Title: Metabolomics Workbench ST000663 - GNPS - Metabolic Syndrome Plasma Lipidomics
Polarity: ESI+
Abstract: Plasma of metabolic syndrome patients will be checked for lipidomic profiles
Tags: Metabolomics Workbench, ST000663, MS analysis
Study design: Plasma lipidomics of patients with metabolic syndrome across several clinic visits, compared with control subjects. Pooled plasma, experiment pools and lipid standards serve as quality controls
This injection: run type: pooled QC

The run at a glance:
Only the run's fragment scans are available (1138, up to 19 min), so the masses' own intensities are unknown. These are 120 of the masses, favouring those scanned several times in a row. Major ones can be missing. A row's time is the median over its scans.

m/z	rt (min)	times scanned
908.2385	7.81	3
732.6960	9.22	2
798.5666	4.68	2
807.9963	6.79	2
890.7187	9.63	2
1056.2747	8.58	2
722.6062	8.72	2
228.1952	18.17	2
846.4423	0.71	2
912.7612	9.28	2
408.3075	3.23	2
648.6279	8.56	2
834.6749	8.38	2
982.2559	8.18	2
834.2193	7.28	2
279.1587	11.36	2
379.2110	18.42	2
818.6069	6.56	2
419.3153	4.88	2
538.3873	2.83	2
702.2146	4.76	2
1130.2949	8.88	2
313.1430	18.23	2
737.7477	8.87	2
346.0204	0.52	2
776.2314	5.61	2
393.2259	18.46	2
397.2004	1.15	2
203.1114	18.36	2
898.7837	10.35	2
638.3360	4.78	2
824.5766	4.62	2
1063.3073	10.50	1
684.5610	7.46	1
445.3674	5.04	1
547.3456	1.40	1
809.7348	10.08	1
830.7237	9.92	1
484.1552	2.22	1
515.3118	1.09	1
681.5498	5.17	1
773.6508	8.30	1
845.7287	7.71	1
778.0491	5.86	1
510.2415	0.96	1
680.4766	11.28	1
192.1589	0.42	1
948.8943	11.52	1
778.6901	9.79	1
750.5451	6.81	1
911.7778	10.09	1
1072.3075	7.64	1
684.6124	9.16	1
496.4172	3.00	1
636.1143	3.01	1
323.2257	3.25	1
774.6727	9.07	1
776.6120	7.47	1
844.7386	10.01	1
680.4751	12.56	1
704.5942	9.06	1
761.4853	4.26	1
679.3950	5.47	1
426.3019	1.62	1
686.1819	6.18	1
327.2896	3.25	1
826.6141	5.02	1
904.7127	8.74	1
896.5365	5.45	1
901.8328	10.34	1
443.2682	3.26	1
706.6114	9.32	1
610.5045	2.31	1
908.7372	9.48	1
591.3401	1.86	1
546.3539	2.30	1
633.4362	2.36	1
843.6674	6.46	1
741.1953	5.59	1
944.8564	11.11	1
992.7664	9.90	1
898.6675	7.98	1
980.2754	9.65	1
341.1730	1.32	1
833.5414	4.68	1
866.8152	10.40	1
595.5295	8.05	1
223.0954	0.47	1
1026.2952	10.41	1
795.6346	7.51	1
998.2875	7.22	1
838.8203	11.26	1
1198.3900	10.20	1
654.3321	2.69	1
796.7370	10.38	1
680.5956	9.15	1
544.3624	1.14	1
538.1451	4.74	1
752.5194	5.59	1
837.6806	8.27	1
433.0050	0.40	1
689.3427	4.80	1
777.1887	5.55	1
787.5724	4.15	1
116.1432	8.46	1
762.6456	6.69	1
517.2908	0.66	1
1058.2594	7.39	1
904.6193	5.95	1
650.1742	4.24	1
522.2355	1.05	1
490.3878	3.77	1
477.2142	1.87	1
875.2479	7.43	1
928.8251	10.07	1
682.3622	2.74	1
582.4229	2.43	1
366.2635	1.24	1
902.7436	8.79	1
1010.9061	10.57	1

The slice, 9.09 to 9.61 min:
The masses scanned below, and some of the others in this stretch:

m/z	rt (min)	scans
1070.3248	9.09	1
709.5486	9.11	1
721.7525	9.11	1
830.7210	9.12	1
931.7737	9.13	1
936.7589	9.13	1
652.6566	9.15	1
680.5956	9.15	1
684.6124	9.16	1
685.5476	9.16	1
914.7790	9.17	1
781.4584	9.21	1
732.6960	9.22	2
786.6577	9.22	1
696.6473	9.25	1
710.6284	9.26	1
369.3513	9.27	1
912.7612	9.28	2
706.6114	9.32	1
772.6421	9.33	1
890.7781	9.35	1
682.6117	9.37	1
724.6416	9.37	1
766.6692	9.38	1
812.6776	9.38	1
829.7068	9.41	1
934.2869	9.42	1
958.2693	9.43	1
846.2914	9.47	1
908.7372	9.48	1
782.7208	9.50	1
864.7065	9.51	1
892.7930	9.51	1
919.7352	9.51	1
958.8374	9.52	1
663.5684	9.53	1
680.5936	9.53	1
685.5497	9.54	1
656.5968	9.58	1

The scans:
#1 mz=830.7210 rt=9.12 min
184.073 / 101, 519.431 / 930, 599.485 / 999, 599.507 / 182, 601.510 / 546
Tentative composition C52H96NO6+.

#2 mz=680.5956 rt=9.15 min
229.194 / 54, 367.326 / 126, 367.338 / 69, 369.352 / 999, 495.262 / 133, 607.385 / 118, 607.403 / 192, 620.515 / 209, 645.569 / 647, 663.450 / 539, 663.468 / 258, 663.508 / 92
The ion is C45H78NO3+. A better scan would help confirm this.

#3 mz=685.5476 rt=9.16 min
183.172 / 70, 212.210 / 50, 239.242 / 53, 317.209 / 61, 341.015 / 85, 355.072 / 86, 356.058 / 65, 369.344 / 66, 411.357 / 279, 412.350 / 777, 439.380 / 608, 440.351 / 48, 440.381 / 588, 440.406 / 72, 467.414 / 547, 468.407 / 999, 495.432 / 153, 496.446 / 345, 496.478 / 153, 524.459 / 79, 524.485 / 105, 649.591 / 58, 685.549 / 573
Tentative composition C45H74NaO3+. Another ion of the same compound would help confirm this. Some main peaks are unassigned, so the spectrum may be mixed.

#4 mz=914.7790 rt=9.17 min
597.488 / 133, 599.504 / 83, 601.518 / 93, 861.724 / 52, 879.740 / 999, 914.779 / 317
Mass differences fit H2O + NH3 to 879.740. Fragments: 879.740 C57H99O6+, 601.518 C39H69O4+, 599.504 C39H67O4+, 597.488 C39H65O4+. Tentative composition C57H104NO7+.

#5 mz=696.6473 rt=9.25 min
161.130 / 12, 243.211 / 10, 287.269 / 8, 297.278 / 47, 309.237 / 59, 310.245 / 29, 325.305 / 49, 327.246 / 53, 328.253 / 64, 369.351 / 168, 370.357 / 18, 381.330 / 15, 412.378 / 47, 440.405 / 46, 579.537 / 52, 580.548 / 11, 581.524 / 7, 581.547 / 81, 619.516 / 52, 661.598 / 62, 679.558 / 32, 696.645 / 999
Assigned ions: 581.547 C37H73O4+, 369.351 C27H45+. Tentative composition C43H86NO5+.

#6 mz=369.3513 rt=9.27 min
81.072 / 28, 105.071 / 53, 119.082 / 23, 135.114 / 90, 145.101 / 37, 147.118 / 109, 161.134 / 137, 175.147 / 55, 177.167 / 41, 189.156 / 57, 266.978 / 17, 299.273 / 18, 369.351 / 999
Fragments: 299.273 C22H35+, 175.147 C13H19+, 145.101 C11H13+. Tentative composition C27H45+.

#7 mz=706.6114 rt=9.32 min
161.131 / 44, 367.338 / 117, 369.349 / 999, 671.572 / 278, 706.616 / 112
Mass differences fit H2O + NH3 to 671.572. Tentative composition C47H80NO3+. Another ion of the same compound would help confirm this.

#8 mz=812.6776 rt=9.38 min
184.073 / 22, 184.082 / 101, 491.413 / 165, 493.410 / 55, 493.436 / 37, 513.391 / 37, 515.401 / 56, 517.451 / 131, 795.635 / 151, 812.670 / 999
Tentative composition C51H90NO6+. A better scan would help confirm this.

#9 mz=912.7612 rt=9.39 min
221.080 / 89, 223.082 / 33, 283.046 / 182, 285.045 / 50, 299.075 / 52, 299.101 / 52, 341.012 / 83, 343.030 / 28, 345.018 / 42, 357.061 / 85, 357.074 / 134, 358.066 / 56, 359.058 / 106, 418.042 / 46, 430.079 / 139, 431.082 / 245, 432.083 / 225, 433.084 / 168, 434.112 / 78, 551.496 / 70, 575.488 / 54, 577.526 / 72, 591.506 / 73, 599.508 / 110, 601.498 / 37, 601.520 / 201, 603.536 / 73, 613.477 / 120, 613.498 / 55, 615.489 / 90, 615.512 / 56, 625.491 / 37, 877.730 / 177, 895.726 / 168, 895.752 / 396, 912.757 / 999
Tentative composition C57H102NO7+. A better scan would help confirm this.

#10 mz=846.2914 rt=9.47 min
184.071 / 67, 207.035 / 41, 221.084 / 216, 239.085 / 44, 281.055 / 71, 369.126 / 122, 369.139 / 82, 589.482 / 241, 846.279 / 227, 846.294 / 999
Reads as siloxane background ion. A better scan would help confirm this.

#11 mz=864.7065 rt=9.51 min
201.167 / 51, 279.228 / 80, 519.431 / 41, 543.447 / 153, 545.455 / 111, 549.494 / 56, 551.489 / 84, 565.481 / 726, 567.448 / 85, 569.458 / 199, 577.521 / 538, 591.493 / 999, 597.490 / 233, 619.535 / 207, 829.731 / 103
Fragments: 597.490 C39H65O4+, 569.458 C37H61O4+, 565.481 C35H65O5+, 545.455 C35H61O4+. The ion is C55H94NO6+.

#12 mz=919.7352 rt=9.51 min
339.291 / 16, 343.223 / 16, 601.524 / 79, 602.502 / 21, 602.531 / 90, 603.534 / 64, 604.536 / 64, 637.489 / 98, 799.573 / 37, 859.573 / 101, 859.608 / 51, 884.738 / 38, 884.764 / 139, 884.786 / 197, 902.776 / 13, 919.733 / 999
The ion is C57H100NaO7+. Another ion of the same compound would help confirm this.

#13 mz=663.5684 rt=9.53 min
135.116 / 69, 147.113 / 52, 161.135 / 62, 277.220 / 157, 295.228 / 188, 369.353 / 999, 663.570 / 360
Peaks explained: 369.353 C27H45+, 295.228 C18H31O3+, 135.116 C10H15+. C45H75O3+; most likely C45H74O3 as [M+H]+. No structure assigned.
Chance of each structure for C45H74O3 [M+H]+: CCCCCc1oc(CCCCCCC(=O)OC2CCC3(C)C(=CCC4C3CCC3(C)C(C(C)CCCC(C)C)CCC43)C2)c(C)c1C 0.14 | not listed 0.86

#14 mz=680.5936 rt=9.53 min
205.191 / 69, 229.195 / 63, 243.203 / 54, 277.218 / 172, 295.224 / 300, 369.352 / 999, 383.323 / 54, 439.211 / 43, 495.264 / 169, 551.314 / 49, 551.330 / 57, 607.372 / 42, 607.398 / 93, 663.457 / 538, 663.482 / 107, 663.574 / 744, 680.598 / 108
Appears at about the same time as scan 13, and together they fit one molecule, C45H74O3, as [M+H]+ there and [M+NH4]+ here. That would make the ion C45H78NO3+.

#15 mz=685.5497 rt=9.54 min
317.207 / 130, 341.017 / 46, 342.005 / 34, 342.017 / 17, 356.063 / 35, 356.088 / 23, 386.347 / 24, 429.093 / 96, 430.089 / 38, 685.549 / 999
Elutes with scan 13, and the two masses fit one molecule, C45H74O3, as [M+H]+ there and [M+Na]+ here. The ion is then C45H74NaO3+.

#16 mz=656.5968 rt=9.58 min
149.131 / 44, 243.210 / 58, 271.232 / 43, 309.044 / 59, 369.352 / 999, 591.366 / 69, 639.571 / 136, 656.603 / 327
Mass differences fit NH3 to 639.571. Candidate ion formulas, none certain: C43H78NO3+ 0.88. Under C43H78NO3+: peaks explained: 639.571 C43H75O3+, 369.352 C27H45+, 243.210 C18H27+.

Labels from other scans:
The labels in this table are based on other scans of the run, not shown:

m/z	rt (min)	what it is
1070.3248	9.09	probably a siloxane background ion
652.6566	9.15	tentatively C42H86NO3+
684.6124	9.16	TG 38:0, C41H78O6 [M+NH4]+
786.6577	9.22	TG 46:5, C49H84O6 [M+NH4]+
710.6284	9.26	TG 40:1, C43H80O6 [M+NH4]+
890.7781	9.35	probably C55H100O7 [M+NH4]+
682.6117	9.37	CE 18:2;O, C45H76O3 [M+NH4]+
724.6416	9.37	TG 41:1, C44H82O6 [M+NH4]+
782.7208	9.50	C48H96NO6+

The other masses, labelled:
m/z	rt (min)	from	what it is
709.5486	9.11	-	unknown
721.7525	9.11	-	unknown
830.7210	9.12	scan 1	tentatively C52H96NO6+
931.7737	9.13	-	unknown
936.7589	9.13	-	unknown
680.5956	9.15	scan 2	probably C45H78NO3+
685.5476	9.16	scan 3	tentatively C45H74NaO3+ (the spectrum may be mixed)
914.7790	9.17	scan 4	tentatively C57H104NO7+
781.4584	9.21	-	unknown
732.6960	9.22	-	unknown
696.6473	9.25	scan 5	tentatively C43H86NO5+
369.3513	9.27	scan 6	tentatively C27H45+
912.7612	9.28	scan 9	tentatively C57H102NO7+
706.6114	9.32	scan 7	tentatively C47H80NO3+
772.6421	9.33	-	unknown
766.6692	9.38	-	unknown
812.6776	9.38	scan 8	tentatively C51H90NO6+
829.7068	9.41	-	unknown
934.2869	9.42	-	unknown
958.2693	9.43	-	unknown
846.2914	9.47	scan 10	probably a siloxane background ion
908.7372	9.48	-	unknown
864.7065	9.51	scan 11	C55H94NO6+
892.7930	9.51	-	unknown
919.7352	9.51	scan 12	probably C57H100NaO7+
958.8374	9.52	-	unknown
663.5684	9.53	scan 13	probably C45H74O3 [M+H]+
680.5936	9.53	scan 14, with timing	probably [M+NH4]+ of the molecule that gives 663.5684 (C45H74O3)
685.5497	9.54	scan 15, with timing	probably [M+Na]+ of the molecule that gives 663.5684 (C45H74O3)
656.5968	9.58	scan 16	unknown

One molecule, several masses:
- At 9.53 min, 3 masses probably come from one molecule, C45H74O3: 663.5684 [M+H]+, 685.5497 [M+Na]+ and 680.5936 [M+NH4]+.